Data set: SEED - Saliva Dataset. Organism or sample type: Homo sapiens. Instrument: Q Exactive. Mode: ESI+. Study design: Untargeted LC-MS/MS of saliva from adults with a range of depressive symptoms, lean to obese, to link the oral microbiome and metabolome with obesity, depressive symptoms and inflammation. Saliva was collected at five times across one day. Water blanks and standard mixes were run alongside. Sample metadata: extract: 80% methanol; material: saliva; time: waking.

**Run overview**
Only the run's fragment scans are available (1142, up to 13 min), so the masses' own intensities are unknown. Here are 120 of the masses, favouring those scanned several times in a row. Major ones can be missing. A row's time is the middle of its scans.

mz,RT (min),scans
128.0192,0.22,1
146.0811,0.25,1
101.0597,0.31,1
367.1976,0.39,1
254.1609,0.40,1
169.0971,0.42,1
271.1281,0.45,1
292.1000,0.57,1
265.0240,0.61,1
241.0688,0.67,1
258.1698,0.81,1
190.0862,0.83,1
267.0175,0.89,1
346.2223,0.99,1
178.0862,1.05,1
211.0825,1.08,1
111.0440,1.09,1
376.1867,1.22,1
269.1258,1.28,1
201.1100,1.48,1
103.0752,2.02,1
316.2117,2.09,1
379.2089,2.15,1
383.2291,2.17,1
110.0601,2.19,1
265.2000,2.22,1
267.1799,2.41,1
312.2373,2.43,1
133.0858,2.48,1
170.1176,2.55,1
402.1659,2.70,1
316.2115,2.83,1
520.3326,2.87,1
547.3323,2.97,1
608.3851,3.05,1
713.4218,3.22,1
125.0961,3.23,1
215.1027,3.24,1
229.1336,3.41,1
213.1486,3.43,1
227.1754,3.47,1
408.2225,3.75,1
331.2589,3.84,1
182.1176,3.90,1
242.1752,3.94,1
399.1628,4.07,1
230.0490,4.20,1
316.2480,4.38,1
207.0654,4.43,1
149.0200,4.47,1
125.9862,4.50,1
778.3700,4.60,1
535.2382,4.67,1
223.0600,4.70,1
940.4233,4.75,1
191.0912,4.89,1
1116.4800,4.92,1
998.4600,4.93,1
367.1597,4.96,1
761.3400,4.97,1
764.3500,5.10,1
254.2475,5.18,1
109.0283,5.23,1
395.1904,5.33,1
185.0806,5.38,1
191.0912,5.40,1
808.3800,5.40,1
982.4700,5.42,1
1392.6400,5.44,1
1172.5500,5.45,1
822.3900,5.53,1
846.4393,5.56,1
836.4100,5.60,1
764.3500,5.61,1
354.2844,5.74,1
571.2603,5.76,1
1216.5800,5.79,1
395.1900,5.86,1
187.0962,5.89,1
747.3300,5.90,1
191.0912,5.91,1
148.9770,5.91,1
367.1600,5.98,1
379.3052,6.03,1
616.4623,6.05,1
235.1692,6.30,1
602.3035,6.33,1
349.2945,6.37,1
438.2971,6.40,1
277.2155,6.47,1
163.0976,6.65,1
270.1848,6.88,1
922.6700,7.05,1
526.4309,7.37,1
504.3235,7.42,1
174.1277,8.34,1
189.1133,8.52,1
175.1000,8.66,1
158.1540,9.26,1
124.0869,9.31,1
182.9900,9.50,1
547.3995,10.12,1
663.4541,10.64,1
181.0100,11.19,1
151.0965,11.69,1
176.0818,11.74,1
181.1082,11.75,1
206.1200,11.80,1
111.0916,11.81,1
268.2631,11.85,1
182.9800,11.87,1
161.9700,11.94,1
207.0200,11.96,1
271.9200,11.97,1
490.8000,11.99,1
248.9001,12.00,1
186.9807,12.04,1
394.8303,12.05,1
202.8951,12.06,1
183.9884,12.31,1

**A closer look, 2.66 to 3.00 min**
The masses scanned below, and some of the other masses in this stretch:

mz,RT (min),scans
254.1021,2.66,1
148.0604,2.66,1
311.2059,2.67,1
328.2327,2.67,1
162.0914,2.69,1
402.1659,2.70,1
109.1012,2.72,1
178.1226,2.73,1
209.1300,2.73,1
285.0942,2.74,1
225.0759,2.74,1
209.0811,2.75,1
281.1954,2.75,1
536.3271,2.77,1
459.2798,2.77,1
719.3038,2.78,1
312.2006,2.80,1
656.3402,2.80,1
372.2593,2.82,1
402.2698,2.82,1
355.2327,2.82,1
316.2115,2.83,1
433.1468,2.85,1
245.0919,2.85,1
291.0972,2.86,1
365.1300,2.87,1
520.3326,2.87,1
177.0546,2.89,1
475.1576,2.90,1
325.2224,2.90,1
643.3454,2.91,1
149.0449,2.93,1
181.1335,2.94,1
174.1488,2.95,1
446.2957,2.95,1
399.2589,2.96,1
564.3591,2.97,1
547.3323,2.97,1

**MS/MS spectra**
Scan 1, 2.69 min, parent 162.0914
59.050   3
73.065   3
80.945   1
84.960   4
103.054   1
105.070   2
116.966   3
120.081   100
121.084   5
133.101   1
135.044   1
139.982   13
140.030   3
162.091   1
The ion is C10H12NO+.
Assigned peaks:
- 120.081 C8H10N+ (loss of C2H2O)
- 162.091 C10H12NO+ precursor

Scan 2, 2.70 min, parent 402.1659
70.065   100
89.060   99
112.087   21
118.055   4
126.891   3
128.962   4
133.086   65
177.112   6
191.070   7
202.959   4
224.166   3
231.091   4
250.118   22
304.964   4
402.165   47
Tentative formulas, best first: C20H24N3O6+ 0.88. The first would be C20H23N3O6 as [M+H]+. If C20H24N3O6+: assigned product ions: 250.118 C12H16N3O3+, 191.070 C11H11O3+, 177.112 C8H17O4+, 133.086 C6H13O3+, 112.087 C5H10N3+, 89.060 C4H9O2+, 70.065 C4H8N+.

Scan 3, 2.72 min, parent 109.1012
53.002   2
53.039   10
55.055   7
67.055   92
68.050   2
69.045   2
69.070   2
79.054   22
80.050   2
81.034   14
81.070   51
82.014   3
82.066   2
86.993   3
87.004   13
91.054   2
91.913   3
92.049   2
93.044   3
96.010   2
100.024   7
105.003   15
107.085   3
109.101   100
The ion is C8H13+. May be an in-source fragment.
Assigned peaks:
- 53.039 C4H5+ (loss of C4H8)
- 55.055 C4H7+ (loss of C4H6)
- 67.055 C5H7+ (loss of C3H6)
- 79.054 C6H7+ (loss of C2H6)
- 81.070 C6H9+ (loss of C2H4)
- 109.101 C8H13+ precursor

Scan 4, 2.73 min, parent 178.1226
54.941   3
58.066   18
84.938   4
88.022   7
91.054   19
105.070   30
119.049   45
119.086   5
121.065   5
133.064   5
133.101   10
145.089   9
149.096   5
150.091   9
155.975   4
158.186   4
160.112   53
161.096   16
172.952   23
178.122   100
Likely formula C11H15NO ([M+H]+, ion C11H16NO+).
Assigned peaks:
- 58.066 C3H8N+ (loss of C8H8O)
- 91.054 C7H7+ (loss of C4H9NO)
- 105.070 C8H9+ (loss of C3H7NO)
- 119.049 C8H7O+ (loss of C3H9N)
- 119.086 C9H11+ (loss of C2H5NO)
- 121.065 C8H9O+ (loss of C3H7N)
- 133.064 C9H9O+ (loss of C2H7N)
- 133.101 C10H13+ (loss of CH3NO)
- 145.089 C10H11N+•
- 149.096 C10H13O+ (loss of CH3N)
- 150.091 C9H12NO+ (loss of C2H4)
- 160.112 C11H14N+ (loss of H2O)
- 161.096 C11H13O+ (loss of NH3)
- 178.122 C11H16NO+ precursor

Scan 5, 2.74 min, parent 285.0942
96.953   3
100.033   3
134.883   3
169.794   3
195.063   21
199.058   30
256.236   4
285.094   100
Ion formula probably C11H18NaO7+.
Assigned peaks:
- 195.063 C8H12NaO4+ (loss of C3H6O3)
- 199.058 C7H12NaO5+ (loss of C4H6O2)
- 285.094 C11H18NaO7+ precursor

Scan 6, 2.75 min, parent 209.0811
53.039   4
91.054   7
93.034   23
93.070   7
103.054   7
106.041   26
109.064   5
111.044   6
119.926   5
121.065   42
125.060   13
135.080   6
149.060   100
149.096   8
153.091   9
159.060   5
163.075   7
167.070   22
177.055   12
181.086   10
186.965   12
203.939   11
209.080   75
The ion is C11H13O4+.
Assigned peaks:
- 53.039 C4H5+ (loss of C7H8O4)
- 91.054 C7H7+ (loss of C4H6O4)
- 93.034 C6H5O+ (loss of C5H8O3)
- 93.070 C7H9+ (loss of C4H4O4)
- 103.054 C8H7+ (loss of C3H6O4)
- 106.041 C7H6O+•
- 109.064 C7H9O+ (loss of C4H4O3)
- 111.044 C6H7O2+ (loss of C5H6O2)
- 121.065 C8H9O+ (loss of C3H4O3)
- 125.060 C7H9O2+ (loss of C4H4O2)
- 135.080 C9H11O+ (loss of C2H2O3)
- 149.060 C9H9O2+ (loss of C2H4O2)
- 153.091 C9H13O2+ (loss of C2O2)
- 163.075 C10H11O2+ (loss of CH2O2)
- 167.070 C9H11O3+ (loss of C2H2O)
- 177.055 C10H9O3+ (loss of CH4O)
- 181.086 C10H13O3+ (loss of CO)
- 209.080 C11H13O4+ precursor

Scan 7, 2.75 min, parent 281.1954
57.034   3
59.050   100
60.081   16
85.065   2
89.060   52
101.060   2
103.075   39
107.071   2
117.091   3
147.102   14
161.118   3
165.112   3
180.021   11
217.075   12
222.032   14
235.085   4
Likely formula C13H28O6 ([M+H]+, ion C13H29O6+). Likely class: Organooxygen compounds.
Assigned peaks:
- 59.050 C3H7O+
- 89.060 C4H9O2+ (loss of C9H20O4)
- 103.075 C5H11O2+ (loss of C8H18O4)
- 147.102 C7H15O3+ (loss of C6H14O3)

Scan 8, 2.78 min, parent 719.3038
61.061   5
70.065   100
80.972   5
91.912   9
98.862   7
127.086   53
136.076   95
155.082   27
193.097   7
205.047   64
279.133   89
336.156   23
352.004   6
The ion is C36H43N6O10+. Likely class: Polypeptides.
Assigned peaks:
- 70.065 C4H8N+
- 127.086 C6H11N2O+
- 136.076 C8H10NO+
- 155.082 C7H11N2O2+
- 193.097 C10H13N2O2+
- 205.047 C7H5N6O2+
- 279.133 C14H19N2O4+
- 336.156 C16H22N3O5+

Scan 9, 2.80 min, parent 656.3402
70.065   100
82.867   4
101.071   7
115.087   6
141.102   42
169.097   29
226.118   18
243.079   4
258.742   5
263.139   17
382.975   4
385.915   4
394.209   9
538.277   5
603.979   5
Likely formula C32H45N7O8 ([M+H]+, ion C32H46N7O8+). Likely class: Polypeptides.
Ranked candidates for C32H45N7O8 [M+H]+:
- CC(N)C(=O)N1CCCC1C(=O)N1CCCC1C(=O)NC(CCC(N)=O)C(=O)N1CCCC1C(=O)NC(Cc1ccccc1)C(=O)O (in silico): 22%
- other: 78%
Assigned peaks:
- 70.065 C4H8N+
- 101.071 C4H9N2O+
- 115.087 C5H11N2O+
- 141.102 C7H13N2O+
- 169.097 C8H13N2O2+
- 226.118 C10H16N3O3+
- 263.139 C14H19N2O3+
- 394.209 C18H28N5O5+
- 538.277 C27H36N7O5+ (loss of C5H10O3)

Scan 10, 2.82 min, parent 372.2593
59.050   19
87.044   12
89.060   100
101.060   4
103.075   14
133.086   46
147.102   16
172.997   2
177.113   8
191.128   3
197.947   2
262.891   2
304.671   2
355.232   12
Likely formula C16H34O8 ([M+NH4]+, ion C16H38NO8+). Likely class: Organooxygen compounds.
Ranked candidates for C16H34O8 [M+NH4]+:
- COCCOCCOCCOCCOCCOCCOCCOC: 8%
- CC(O)COC(C)COCCOCCOCCOCCOCCO (in silico): 6%
- OCCCOCCOCCOCCOCCOCCOCCCO: 4%
- other: 82%
Assigned peaks:
- 59.050 C3H7O+
- 87.044 C4H7O2+
- 89.060 C4H9O2+
- 103.075 C5H11O2+
- 133.086 C6H13O3+
- 147.102 C7H15O3+
- 177.113 C8H17O4+
- 355.232 C16H35O8+ (loss of NH3)

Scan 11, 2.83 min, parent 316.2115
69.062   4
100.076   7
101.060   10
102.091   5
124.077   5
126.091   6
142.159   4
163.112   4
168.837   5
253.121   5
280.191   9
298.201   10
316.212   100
Ion formula probably C16H30NO5+.
Assigned peaks:
- 100.076 C5H10NO+
- 101.060 C5H9O2+
- 102.091 C5H12NO+
- 126.091 C7H12NO+ (loss of C9H18O4)
- 142.159 C9H20N+ (loss of C7H10O5)
- 163.112 C11H15O+
- 280.191 C16H26NO3+ (loss of 2 H2O)
- 298.201 C16H28NO4+ (loss of H2O)
- 316.212 C16H30NO5+ precursor

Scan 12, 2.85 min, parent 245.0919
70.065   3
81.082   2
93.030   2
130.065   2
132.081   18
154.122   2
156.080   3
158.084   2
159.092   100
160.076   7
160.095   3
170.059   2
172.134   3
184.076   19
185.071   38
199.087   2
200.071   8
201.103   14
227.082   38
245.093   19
The ion is C13H13N2O3+.
Assigned peaks:
- 132.081 C9H10N+ (loss of C4H3NO3)
- 159.092 C10H11N2+ (loss of C3H2O3)
- 160.076 C10H10NO+ (loss of C3H3NO2)
- 184.076 C12H10NO+ (loss of CH3NO2)
- 185.071 C11H9N2O+ (loss of C2H4O2)
- 200.071 C12H10NO2+ (loss of CH3NO)
- 201.103 C12H13N2O+ (loss of CO2)
- 227.082 C13H11N2O2+ (loss of H2O)
- 245.093 C13H13N2O3+ precursor

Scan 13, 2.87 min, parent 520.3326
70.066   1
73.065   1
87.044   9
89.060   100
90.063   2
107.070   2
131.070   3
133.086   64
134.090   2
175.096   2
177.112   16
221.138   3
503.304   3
Putatively undecaethylene glycol (C22H46O12, [M+NH4]+): OCCOCCOCCOCCOCCOCCOCCOCCOCCOCCOCCO. Belongs to Organic oxygen compounds > Organooxygen compounds.
Assigned peaks:
- 73.065 C4H9O+
- 87.044 C4H7O2+
- 89.060 C4H9O2+ (*CCOCCO)
- 131.070 C6H11O3+
- 133.086 C6H13O3+ (*CCOCCOCCO)
- 175.096 C8H15O4+
- 177.112 C8H17O4+ (*CCOCCOCCOCCO)
- 221.138 C10H21O5+ (*CCOCCOCCOCCOCCO)
- 503.304 C22H47O12+ (loss of NH3)

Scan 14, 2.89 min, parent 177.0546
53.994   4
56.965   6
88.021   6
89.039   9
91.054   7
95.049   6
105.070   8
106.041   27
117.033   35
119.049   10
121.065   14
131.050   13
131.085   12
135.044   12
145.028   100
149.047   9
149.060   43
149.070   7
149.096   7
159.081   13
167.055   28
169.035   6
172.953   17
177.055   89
The ion is C10H9O3+.
Assigned peaks:
- 89.039 C7H5+ (loss of C3H4O3)
- 91.054 C7H7+ (loss of C3H2O3)
- 95.049 C6H7O+ (loss of C4H2O2)
- 105.070 C8H9+ (loss of C2O3)
- 106.041 C7H6O+•
- 117.033 C8H5O+ (loss of C2H4O2)
- 119.049 C8H7O+ (loss of C2H2O2)
- 121.065 C8H9O+ (loss of C2O2)
- 131.050 C9H7O+ (loss of CH2O2)
- 135.044 C8H7O2+ (loss of C2H2O)
- 145.028 C9H5O2+ (loss of CH4O)
- 149.060 C9H9O2+ (loss of CO)
- 177.055 C10H9O3+ precursor

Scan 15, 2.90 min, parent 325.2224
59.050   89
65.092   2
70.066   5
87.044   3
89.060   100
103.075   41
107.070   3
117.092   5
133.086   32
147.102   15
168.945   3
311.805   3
Likely formula C15H32O7 ([M+H]+, ion C15H33O7+). Likely class: Organooxygen compounds.
Ranked candidates for C15H32O7 [M+H]+:
- OCCCOCCCOCCCOCCOCCOCCO (in silico): 6%
- CCOCCOCCOCCOCCOCCOCCOC: 5%
- COCCOCCCOCCOCCOCCOCCOC (in silico): 3%
- other: 86%
Assigned peaks:
- 59.050 C3H7O+
- 89.060 C4H9O2+
- 103.075 C5H11O2+
- 117.092 C6H13O2+
- 133.086 C6H13O3+ (loss of C9H20O4)
- 147.102 C7H15O3+ (loss of C8H18O4)

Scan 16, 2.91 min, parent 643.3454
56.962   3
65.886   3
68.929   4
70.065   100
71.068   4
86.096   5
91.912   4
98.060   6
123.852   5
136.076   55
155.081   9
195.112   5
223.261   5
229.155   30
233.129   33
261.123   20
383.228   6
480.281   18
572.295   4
Likely formula C32H46N6O8 ([M+H]+, ion C32H47N6O8+). Likely class: Polypeptides.
Ranked candidates for C32H46N6O8 [M+H]+:
- CCC(C)C(NC(=O)C1CCCN1C(=O)CNC(=O)C1CCCN1C(=O)C1CCCN1C(=O)C(N)Cc1ccc(O)cc1)C(=O)O (in silico): 9%
- CC(C)CC(NC(=O)C1CCCN1C(=O)CNC(=O)C1CCCN1C(=O)C1CCCN1C(=O)C(N)Cc1ccc(O)cc1)C(=O)O (in silico): 7%
- other: 84%
Assigned peaks:
- 70.065 C4H8N+
- 86.096 C5H12N+
- 98.060 C5H8NO+
- 136.076 C8H10NO+
- 155.081 C7H11N2O2+
- 195.112 C10H15N2O2+
- 229.155 C11H21N2O3+
- 233.129 C13H17N2O2+
- 261.123 C14H17N2O3+
- 383.228 C18H31N4O5+
- 480.281 C23H38N5O6+ (loss of C9H9NO2)

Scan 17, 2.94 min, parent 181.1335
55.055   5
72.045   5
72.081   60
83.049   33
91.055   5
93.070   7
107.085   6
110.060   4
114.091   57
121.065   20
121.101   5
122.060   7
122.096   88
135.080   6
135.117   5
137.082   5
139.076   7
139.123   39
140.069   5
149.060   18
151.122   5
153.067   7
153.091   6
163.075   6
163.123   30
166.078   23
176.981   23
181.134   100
The ion is C10H17N2O+.
Assigned peaks:
- 55.055 C4H7+ (loss of C6H10N2O)
- 72.045 C3H6NO+ (loss of C7H11N)
- 72.081 C4H10N+ (loss of C6H7NO)
- 83.049 C5H7O+ (loss of C5H10N2)
- 91.055 C7H7+ (loss of C3H10N2O)
- 93.070 C7H9+ (loss of C3H8N2O)
- 107.085 C8H11+ (loss of C2H6N2O)
- 110.060 C6H8NO+ (loss of C4H9N)
- 114.091 C6H12NO+ (loss of C4H5N)
- 121.065 C8H9O+ (loss of C2H8N2)
- 121.101 C9H13+ (loss of CH4N2O)
- 122.060 C7H8NO+ (loss of C3H9N)
- 122.096 C8H12N+ (loss of C2H5NO)
- 135.080 C9H11O+ (loss of CH6N2)
- 139.123 C8H15N2+ (loss of C2H2O)
- 151.122 C9H15N2+ (loss of CH2O)
- 163.123 C10H15N2+ (loss of H2O)
- 181.134 C10H17N2O+ precursor

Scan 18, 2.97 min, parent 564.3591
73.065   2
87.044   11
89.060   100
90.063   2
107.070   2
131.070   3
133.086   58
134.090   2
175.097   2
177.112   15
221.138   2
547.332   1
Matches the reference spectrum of dodecaethylene glycol. Formula C24H50O13, ion [M+NH4]+, structure OCCOCCOCCOCCOCCOCCOCCOCCOCCOCCOCCOCCO. Belongs to Organic oxygen compounds > Organooxygen compounds.
Assigned peaks:
- 73.065 C4H9O+
- 87.044 C4H7O2+
- 89.060 C4H9O2+ (*CCOCCO)
- 131.070 C6H11O3+
- 133.086 C6H13O3+ (*CCOCCOCCO)
- 175.097 C8H15O4+
- 177.112 C8H17O4+ (*CCOCCOCCOCCO)
- 221.138 C10H21O5+ (*CCOCCOCCOCCOCCO)
- 547.332 C24H51O13+ (loss of NH3)

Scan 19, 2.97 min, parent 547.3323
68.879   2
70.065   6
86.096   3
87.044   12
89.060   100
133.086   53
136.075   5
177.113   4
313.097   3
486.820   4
Comes out with scan 18, and the two masses fit one molecule, C24H50O13, as [M+NH4]+ there and [M+H]+ here. [M+H]+ of C24H50O13, probably dodecaethylene glycol, OCCOCCOCCOCCOCCOCCOCCOCCOCCOCCOCCOCCO. Likely class: Organooxygen compounds.
Ranked candidates for C24H50O13 [M+H]+:
- dodecaethylene glycol, OCCOCCOCCOCCOCCOCCOCCOCCOCCOCCOCCOCCO: 83%
- other: 17%
Assigned peaks:
- 87.044 C4H7O2+
- 89.060 C4H9O2+ (*CCOCCO)
- 133.086 C6H13O3+ (*CCOCCOCCO)

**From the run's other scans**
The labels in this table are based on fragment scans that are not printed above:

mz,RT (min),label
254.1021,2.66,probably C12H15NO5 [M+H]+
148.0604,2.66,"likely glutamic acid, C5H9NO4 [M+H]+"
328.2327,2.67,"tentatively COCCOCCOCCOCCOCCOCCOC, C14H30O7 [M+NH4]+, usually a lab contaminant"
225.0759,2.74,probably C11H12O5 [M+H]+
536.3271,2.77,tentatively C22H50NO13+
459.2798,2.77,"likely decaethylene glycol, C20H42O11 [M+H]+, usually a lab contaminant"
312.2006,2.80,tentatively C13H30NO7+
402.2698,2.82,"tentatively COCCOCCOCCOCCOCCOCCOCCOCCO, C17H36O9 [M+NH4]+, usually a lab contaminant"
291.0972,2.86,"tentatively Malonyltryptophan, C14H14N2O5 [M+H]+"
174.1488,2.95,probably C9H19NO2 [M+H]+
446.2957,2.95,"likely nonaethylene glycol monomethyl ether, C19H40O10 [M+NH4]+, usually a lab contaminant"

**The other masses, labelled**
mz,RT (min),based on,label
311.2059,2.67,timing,"probably [M+H]+ of the molecule that gives 328.2327 (tentatively COCCOCCOCCOCCOCCOCCOC), usually a lab contaminant"
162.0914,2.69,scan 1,C10H12NO+
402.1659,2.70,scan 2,unknown
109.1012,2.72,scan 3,C8H13+
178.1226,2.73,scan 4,probably C11H15NO [M+H]+
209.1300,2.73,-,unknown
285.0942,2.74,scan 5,tentatively C11H18NaO7+
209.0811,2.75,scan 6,C11H13O4+
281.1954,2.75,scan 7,probably C13H28O6 [M+H]+
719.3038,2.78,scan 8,C36H43N6O10+
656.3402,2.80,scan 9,probably C32H45N7O8 [M+H]+
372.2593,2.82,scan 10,probably C16H34O8 [M+NH4]+
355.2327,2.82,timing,probably [M+H]+ of the molecule that gives 372.2593 (C16H34O8)
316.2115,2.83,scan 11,tentatively C16H30NO5+
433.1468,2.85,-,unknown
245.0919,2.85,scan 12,C13H13N2O3+
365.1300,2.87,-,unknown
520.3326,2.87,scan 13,"putatively undecaethylene glycol, C22H46O12 [M+NH4]+, usually a lab contaminant"
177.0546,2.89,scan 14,C10H9O3+
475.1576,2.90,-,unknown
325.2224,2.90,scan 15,probably C15H32O7 [M+H]+
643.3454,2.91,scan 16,probably C32H46N6O8 [M+H]+
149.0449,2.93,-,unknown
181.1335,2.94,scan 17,C10H17N2O+
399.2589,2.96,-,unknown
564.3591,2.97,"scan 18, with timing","probably [M+NH4]+ of the molecule that gives 547.3323 (likely dodecaethylene glycol), usually a lab contaminant"
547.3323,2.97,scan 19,"likely dodecaethylene glycol, C24H50O13 [M+H]+, usually a lab contaminant"

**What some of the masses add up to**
- At 2.67 min, 2 masses probably come from one molecule, tentatively COCCOCCOCCOCCOCCOCCOC (C14H30O7), usually a lab contaminant: 328.2327 [M+NH4]+ and 311.2059 [M+H]+.
- At 2.82 min, 2 masses probably come from one molecule, C16H34O8: 372.2593 [M+NH4]+ and 355.2327 [M+H]+.
- At 2.97 min, 2 masses probably come from one molecule, likely dodecaethylene glycol (C24H50O13), usually a lab contaminant: 547.3323 [M+H]+ and 564.3591 [M+NH4]+.